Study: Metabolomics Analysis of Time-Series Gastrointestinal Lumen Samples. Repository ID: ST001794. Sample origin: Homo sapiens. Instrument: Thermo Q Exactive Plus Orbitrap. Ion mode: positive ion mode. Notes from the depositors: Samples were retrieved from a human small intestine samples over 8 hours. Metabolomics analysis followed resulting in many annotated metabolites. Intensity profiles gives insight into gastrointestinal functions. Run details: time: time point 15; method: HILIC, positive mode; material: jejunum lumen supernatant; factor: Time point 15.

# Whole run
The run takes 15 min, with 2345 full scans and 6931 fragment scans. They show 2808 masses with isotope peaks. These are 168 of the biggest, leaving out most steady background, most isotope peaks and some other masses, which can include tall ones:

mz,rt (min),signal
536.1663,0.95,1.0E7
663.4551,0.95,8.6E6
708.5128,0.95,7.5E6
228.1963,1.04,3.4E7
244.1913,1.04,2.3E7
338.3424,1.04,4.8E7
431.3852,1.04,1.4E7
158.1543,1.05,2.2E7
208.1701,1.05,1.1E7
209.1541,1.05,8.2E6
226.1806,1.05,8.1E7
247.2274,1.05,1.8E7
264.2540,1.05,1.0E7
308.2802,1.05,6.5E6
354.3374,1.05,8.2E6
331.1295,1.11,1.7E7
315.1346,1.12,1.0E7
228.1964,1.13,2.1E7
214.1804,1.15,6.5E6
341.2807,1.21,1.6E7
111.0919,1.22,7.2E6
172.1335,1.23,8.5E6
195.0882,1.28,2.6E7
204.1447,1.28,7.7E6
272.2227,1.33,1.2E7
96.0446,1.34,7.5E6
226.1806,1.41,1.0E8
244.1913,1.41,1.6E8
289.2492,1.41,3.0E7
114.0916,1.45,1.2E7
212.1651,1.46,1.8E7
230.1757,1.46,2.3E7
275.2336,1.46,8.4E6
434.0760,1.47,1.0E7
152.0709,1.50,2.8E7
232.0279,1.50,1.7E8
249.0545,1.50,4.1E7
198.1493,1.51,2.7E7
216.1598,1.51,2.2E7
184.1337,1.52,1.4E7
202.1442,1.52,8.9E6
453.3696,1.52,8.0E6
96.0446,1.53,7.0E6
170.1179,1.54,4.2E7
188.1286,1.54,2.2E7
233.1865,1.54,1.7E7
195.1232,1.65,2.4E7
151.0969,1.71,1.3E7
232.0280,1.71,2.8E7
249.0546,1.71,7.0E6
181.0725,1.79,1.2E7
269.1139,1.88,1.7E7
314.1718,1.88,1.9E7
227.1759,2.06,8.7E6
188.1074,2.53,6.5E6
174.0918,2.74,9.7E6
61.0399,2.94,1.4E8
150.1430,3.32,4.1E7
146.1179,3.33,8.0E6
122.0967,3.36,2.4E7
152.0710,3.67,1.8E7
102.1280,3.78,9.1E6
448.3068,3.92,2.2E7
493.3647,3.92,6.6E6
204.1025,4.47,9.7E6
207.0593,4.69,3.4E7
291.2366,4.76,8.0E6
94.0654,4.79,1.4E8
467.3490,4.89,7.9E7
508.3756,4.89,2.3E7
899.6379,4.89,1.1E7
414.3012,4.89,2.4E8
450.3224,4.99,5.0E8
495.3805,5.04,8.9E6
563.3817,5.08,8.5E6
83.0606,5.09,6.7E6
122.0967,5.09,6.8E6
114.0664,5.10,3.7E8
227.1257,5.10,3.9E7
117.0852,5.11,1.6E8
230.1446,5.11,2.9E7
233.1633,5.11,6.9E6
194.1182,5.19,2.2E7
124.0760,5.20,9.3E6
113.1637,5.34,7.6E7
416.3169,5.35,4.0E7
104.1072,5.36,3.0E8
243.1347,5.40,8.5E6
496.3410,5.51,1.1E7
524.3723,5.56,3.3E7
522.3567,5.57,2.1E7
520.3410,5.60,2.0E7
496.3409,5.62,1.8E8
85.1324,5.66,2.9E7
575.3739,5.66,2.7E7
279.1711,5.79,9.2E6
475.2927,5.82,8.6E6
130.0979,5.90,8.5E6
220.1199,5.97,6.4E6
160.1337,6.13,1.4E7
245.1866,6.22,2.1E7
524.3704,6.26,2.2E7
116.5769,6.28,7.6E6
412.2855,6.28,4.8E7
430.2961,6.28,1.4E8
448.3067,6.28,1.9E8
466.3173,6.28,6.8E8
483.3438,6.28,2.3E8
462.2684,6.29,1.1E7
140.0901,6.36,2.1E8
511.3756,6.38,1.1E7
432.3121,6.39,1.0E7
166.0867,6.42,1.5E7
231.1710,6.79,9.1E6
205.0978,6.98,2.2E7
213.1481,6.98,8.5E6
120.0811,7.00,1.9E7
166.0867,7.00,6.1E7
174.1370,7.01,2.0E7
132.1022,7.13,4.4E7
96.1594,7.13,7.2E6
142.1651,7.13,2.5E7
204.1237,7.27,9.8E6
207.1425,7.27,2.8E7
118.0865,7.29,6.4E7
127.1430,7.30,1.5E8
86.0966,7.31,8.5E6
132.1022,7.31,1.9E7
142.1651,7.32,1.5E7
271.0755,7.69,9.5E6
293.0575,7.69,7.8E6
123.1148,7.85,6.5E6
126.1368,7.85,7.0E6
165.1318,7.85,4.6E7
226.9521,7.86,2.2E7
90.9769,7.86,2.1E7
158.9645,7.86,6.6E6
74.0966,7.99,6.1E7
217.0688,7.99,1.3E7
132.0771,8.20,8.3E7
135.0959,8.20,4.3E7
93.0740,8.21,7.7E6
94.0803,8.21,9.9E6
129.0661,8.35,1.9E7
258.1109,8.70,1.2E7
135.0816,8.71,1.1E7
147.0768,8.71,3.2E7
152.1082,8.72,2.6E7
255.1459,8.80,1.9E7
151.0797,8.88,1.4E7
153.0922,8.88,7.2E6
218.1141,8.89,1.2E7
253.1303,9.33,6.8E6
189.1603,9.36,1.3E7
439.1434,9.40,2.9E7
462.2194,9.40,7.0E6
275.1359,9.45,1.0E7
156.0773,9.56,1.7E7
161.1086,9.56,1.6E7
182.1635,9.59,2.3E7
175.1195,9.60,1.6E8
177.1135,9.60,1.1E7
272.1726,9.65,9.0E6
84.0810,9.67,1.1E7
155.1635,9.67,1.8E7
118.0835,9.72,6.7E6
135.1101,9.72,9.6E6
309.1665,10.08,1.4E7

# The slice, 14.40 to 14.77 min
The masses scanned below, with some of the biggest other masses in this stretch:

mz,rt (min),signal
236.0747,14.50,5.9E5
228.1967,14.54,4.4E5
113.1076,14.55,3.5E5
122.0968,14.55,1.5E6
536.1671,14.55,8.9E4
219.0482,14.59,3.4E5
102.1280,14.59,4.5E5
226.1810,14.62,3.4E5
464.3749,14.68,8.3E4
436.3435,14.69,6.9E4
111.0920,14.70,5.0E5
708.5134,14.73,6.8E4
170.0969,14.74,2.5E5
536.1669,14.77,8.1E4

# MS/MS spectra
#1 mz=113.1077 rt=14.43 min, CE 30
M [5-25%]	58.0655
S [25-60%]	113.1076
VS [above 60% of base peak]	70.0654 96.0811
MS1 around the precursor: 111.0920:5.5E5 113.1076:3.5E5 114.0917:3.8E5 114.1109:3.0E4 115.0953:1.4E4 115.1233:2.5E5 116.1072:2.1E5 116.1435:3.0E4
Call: Ion C6H13N2+, likely [M+H]+ of C6H12N2; structure open.
Peaks:
- 58.0655 C3H8N+ (loss of C3H5N)
- 70.0654 C4H8N+ (loss of C2H5N)
- 96.0811 C6H10N+ (loss of NH3)
- 113.1076 precursor

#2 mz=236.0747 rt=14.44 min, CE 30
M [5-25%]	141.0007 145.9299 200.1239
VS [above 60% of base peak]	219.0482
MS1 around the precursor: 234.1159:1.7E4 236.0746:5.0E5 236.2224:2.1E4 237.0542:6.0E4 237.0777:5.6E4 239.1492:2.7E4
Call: Composition C12H14NO2S+; not identified further.
Peaks:
- 141.0007 C6H5O2S+ (loss of C6H9N)
- 219.0482 C12H11O2S+ (loss of NH3)

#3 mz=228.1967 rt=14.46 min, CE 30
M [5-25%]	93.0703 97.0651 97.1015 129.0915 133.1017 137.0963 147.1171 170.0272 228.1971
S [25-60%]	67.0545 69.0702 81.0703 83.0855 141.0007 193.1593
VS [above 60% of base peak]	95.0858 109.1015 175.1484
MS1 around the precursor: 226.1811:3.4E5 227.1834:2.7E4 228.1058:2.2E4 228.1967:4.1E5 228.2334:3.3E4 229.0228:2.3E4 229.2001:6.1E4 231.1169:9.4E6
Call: Composition C13H26NO2+; not identified further.
Peaks:
- 67.0545 C5H7+
- 69.0702 C5H9+
- 81.0703 C6H9+
- 83.0855 C6H11+
- 93.0703 C7H9+
- 95.0858 C7H11+
- 97.0651 C6H9O+
- 97.1015 C7H13+
- 109.1015 C8H13+
- 129.0915 C7H13O2+ (loss of C6H13N)
- 133.1017 C10H13+
- 147.1171 C11H15+
- 175.1484 C13H19+ (loss of 2 H2O + NH3)
- 193.1593 C13H21O+ (loss of H2O + NH3)
- 228.1971 precursor

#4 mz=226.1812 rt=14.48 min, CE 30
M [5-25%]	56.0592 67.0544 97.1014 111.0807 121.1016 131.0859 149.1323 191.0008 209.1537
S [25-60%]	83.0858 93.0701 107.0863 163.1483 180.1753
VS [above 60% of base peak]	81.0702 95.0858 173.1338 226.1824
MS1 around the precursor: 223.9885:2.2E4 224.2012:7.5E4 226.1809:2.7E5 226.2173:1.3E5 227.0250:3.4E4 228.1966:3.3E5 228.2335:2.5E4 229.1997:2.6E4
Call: Composition C13H24NO2+; not identified further.
Peaks:
- 67.0544 C5H7+
- 81.0702 C6H9+
- 83.0858 C6H11+
- 93.0701 C7H9+
- 95.0858 C7H11+
- 97.1014 C7H13+
- 107.0863 C8H11+
- 111.0807 C7H11O+
- 121.1016 C9H13+
- 131.0859 C10H11+
- 149.1323 C11H17+ (loss of C2H7NO2)
- 163.1483 C12H19+ (loss of CH5NO2)
- 173.1338 C13H17+ (loss of 2 H2O + NH3)
- 180.1753 C12H22N+ (loss of CH2O2)
- 209.1537 C13H21O2+ (loss of NH3)
- 226.1824 precursor

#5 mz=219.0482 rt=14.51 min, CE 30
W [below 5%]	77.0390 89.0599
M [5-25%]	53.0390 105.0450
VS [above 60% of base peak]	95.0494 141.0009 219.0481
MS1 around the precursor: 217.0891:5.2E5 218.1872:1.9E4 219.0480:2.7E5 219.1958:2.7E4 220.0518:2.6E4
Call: Composition C12H11O2S+; not identified further. Likely class: Benzene and substituted derivatives.
Peaks:
- 53.0390 C4H5+
- 95.0494 C6H7O+
- 141.0009 C6H5O2S+ (loss of C6H6)
- 219.0481 precursor

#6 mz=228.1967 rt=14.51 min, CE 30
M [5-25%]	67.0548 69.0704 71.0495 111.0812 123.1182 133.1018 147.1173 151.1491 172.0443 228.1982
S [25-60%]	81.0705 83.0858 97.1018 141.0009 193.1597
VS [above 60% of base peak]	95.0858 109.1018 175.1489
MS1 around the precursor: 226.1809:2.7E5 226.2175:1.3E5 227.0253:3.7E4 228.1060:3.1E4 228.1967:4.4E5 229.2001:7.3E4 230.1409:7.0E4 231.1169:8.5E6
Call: Composition C13H26NO2+; not identified further. Likely class: Fatty Acyls.
Peaks:
- 67.0548 C5H7+
- 69.0704 C5H9+
- 71.0495 C4H7O+
- 81.0705 C6H9+
- 83.0858 C6H11+
- 95.0858 C7H11+
- 97.1018 C7H13+
- 109.1018 C8H13+
- 111.0812 C7H11O+
- 133.1018 C10H13+
- 147.1173 C11H15+
- 151.1491 C11H19+ (loss of C2H7NO2)
- 175.1489 C13H19+ (loss of 2 H2O + NH3)
- 193.1597 C13H21O+ (loss of H2O + NH3)
- 228.1982 precursor

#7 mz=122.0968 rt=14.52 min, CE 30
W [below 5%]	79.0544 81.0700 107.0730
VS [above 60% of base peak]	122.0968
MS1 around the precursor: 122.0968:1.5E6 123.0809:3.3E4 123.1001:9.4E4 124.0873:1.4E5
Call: Composition C8H12N+; not identified further.
Peaks:
- 79.0544 C6H7+ (loss of C2H5N)
- 81.0700 C6H9+ (loss of C2H3N)
- 107.0730 C7H9N+•
- 122.0968 precursor

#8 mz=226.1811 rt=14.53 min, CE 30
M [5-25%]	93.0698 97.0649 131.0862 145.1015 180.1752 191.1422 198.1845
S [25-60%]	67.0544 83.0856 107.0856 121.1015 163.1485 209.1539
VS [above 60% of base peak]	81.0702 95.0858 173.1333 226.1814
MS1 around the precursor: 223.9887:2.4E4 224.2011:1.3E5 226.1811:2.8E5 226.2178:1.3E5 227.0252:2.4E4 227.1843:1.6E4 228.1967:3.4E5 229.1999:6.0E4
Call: Composition C13H24NO2+; not identified further.
Peaks:
- 67.0544 C5H7+
- 81.0702 C6H9+
- 83.0856 C6H11+
- 93.0698 C7H9+
- 95.0858 C7H11+
- 97.0649 C6H9O+
- 107.0856 C8H11+
- 121.1015 C9H13+
- 131.0862 C10H11+
- 145.1015 C11H13+
- 163.1485 C12H19+ (loss of CH5NO2)
- 173.1333 C13H17+ (loss of 2 H2O + NH3)
- 180.1752 C12H22N+ (loss of CH2O2)
- 209.1539 C13H21O2+ (loss of NH3)
- 226.1814 precursor

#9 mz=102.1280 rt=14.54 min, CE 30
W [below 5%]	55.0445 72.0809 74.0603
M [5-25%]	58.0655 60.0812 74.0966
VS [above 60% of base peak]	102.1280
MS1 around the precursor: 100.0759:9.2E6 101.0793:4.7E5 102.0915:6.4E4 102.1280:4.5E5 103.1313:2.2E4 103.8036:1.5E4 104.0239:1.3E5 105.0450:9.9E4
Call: Composition C6H16N+; not identified further. Likely class: Organonitrogen compounds.
Peaks:
- 58.0655 C3H8N+ (loss of C3H8)
- 60.0812 C3H10N+ (loss of C3H6)
- 72.0809 C4H10N+ (loss of C2H6)
- 74.0966 C4H12N+ (loss of C2H4)
- 102.1280 precursor

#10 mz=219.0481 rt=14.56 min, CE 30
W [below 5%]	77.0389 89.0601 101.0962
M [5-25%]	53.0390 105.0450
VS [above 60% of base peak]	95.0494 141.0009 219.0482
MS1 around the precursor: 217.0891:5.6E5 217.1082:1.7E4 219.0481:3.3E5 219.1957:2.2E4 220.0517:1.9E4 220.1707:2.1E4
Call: Ion C12H11O2S+, likely [M+H]+ of C12H10O2S; structure open. Likely class: Benzene and substituted derivatives.
Structure candidates for C12H10O2S [M+H]+, most likely first:
- 0.47 Diphenylsulfone, O=S(=O)(c1ccccc1)c1ccccc1
- 0.53 other
Peaks:
- 53.0390 C4H5+
- 77.0389 C6H5+
- 95.0494 C6H7O+
- 141.0009 C6H5O2S+ (loss of C6H6)
- 219.0482 precursor

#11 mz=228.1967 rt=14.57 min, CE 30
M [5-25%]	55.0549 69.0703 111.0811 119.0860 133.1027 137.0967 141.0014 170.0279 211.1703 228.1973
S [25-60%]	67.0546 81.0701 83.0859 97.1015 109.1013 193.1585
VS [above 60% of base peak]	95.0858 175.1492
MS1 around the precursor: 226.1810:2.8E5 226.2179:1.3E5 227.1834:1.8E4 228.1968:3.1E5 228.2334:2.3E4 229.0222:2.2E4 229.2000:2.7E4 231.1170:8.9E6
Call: Composition C13H26NO2+; not identified further.
Peaks:
- 55.0549 C4H7+
- 67.0546 C5H7+
- 69.0703 C5H9+
- 81.0701 C6H9+
- 83.0859 C6H11+
- 95.0858 C7H11+
- 97.1015 C7H13+
- 109.1013 C8H13+
- 111.0811 C7H11O+
- 119.0860 C9H11+
- 175.1492 C13H19+ (loss of 2 H2O + NH3)
- 193.1585 C13H21O+ (loss of H2O + NH3)
- 211.1703 C13H23O2+ (loss of NH3)
- 228.1973 precursor

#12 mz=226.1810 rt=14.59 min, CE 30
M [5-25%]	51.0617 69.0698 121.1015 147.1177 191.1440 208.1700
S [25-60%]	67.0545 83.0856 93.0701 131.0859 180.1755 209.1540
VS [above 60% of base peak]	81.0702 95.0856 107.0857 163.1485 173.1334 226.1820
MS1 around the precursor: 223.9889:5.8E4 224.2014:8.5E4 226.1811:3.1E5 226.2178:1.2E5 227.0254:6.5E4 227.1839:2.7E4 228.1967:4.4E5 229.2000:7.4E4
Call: Composition C13H24NO2+; not identified further.
Peaks:
- 67.0545 C5H7+
- 69.0698 C5H9+
- 81.0702 C6H9+
- 83.0856 C6H11+
- 93.0701 C7H9+
- 95.0856 C7H11+
- 107.0857 C8H11+
- 121.1015 C9H13+
- 131.0859 C10H11+
- 147.1177 C11H15+
- 163.1485 C12H19+ (loss of CH5NO2)
- 173.1334 C13H17+ (loss of 2 H2O + NH3)
- 180.1755 C12H22N+ (loss of CH2O2)
- 191.1440 C13H19O+ (loss of H2O + NH3)
- 208.1700 C13H22NO+ (loss of H2O)
- 209.1540 C13H21O2+ (loss of NH3)
- 226.1820 precursor

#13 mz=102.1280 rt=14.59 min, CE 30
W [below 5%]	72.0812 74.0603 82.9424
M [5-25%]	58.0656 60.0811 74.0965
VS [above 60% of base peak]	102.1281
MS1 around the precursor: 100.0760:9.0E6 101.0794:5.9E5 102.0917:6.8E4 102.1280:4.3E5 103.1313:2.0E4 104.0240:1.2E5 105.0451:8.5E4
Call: Composition C6H16N+; not identified further. Likely class: Organonitrogen compounds.
Peaks:
- 58.0656 C3H8N+ (loss of C3H8)
- 60.0811 C3H10N+ (loss of C3H6)
- 72.0812 C4H10N+ (loss of C2H6)
- 74.0965 C4H12N+ (loss of C2H4)
- 102.1281 precursor

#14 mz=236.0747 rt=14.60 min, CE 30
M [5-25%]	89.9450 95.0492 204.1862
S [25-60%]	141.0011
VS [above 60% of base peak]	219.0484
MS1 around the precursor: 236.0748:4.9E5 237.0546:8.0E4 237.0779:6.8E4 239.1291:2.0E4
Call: [M+NH4]+ of C12H10O2S: Diphenylsulfone, O=S(=O)(c1ccccc1)c1ccccc1. Likely class: Benzene and substituted derivatives.
Structure candidates for C12H10O2S [M+NH4]+, most likely first:
- 0.95 Diphenylsulfone, O=S(=O)(c1ccccc1)c1ccccc1
- 0.05 other
Peaks:
- 95.0492 C6H7O+
- 141.0011 C6H5O2S+ (*S(=O)(=O)c1ccccc1)
- 219.0484 C12H11O2S+ (loss of NH3)

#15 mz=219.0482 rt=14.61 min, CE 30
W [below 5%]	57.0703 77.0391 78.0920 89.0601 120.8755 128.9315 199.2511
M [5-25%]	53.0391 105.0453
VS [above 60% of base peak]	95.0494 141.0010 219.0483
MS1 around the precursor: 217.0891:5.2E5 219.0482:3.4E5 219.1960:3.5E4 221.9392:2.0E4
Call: Ion C12H11O2S+, likely [M+H]+ of C12H10O2S; structure open. Likely class: Benzene and substituted derivatives.
Structure candidates for C12H10O2S [M+H]+, most likely first:
- 0.47 Diphenylsulfone, O=S(=O)(c1ccccc1)c1ccccc1
- 0.53 other
Peaks:
- 53.0391 C4H5+
- 77.0391 C6H5+
- 95.0494 C6H7O+
- 141.0010 C6H5O2S+ (loss of C6H6)
- 219.0483 precursor

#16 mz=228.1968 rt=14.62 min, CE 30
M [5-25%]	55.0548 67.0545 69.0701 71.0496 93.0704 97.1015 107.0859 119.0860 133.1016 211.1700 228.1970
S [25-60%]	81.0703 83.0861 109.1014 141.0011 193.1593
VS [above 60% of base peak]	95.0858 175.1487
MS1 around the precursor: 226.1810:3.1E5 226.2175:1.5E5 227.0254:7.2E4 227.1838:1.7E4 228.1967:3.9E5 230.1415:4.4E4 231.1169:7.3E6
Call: Composition C13H26NO2+; not identified further. Likely class: Fatty Acyls.
Peaks:
- 55.0548 C4H7+
- 67.0545 C5H7+
- 69.0701 C5H9+
- 71.0496 C4H7O+
- 81.0703 C6H9+
- 83.0861 C6H11+
- 93.0704 C7H9+
- 95.0858 C7H11+
- 97.1015 C7H13+
- 107.0859 C8H11+
- 109.1014 C8H13+
- 119.0860 C9H11+
- 133.1016 C10H13+
- 175.1487 C13H19+ (loss of 2 H2O + NH3)
- 193.1593 C13H21O+ (loss of H2O + NH3)
- 211.1700 C13H23O2+ (loss of NH3)
- 228.1970 precursor

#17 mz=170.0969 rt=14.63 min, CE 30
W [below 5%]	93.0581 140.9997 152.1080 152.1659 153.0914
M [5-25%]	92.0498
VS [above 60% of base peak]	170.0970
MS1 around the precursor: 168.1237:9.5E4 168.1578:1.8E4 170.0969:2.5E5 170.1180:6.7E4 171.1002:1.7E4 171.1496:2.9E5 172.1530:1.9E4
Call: Composition C12H12N+; not identified further. Likely class: Benzene and substituted derivatives.
Peaks:
- 92.0498 C6H6N+ (loss of C6H6)
- 93.0581 C6H7N+•
- 170.0970 precursor

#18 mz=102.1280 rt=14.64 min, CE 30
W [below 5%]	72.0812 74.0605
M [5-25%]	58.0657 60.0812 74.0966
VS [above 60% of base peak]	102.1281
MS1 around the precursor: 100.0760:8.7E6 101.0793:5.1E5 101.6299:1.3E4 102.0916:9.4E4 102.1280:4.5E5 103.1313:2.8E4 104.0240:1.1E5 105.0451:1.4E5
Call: Composition C6H16N+; not identified further. Likely class: Organonitrogen compounds.
Peaks:
- 58.0657 C3H8N+ (loss of C3H8)
- 60.0812 C3H10N+ (loss of C3H6)
- 72.0812 C4H10N+ (loss of C2H6)
- 74.0966 C4H12N+ (loss of C2H4)
- 102.1281 precursor

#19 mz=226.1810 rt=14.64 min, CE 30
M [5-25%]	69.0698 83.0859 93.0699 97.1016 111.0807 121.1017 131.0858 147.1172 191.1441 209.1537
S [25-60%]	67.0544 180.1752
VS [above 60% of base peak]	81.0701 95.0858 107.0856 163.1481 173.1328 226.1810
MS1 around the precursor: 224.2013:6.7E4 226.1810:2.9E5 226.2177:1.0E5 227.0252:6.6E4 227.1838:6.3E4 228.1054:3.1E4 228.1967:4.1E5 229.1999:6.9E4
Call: Composition C13H24NO2+; not identified further.
Peaks:
- 67.0544 C5H7+
- 69.0698 C5H9+
- 81.0701 C6H9+
- 83.0859 C6H11+
- 93.0699 C7H9+
- 95.0858 C7H11+
- 97.1016 C7H13+
- 107.0856 C8H11+
- 111.0807 C7H11O+
- 121.1017 C9H13+
- 131.0858 C10H11+
- 147.1172 C11H15+
- 163.1481 C12H19+ (loss of CH5NO2)
- 173.1328 C13H17+ (loss of 2 H2O + NH3)
- 180.1752 C12H22N+ (loss of CH2O2)
- 191.1441 C13H19O+ (loss of H2O + NH3)
- 209.1537 C13H21O2+ (loss of NH3)
- 226.1810 precursor

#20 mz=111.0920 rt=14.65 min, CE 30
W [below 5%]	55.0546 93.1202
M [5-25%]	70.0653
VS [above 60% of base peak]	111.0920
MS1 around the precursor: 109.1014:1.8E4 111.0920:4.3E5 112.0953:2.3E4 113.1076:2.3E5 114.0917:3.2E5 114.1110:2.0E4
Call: Composition C6H11N2+; not identified further.
Peaks:
- 55.0546 C4H7+ (loss of C2H4N2)
- 70.0653 C4H8N+ (loss of C2H3N)
- 111.0920 precursor

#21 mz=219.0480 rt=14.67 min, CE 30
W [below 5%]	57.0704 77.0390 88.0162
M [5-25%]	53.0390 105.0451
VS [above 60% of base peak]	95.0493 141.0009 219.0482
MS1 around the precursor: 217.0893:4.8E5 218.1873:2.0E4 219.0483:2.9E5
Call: Composition C12H11O2S+; not identified further. Likely class: Benzene and substituted derivatives.
Peaks:
- 53.0390 C4H5+
- 95.0493 C6H7O+
- 141.0009 C6H5O2S+ (loss of C6H6)
- 219.0482 precursor

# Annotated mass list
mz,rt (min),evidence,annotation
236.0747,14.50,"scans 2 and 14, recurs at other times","Diphenylsulfone, C12H10O2S [M+NH4]+, usually a lab contaminant (perhaps background, or a peak's tail)"
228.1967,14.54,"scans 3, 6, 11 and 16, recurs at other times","C13H26NO2+ (perhaps background, or a peak's tail)"
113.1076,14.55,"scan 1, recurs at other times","probably C6H12N2 [M+H]+ (perhaps background, or a peak's tail)"
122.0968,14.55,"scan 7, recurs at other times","C8H12N+ (perhaps background, or a peak's tail)"
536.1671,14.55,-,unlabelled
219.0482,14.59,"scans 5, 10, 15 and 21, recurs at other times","probably C12H10O2S [M+H]+ (perhaps background, or a peak's tail)"
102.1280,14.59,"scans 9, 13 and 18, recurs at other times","C6H16N+ (perhaps background, or a peak's tail)"
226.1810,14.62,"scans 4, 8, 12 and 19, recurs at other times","C13H24NO2+ (perhaps background, or a peak's tail)"
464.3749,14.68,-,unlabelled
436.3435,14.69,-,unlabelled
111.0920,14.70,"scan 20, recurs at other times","C6H11N2+ (perhaps background, or a peak's tail)"
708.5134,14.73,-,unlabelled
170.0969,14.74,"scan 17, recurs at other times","C12H12N+ (perhaps background, or a peak's tail)"
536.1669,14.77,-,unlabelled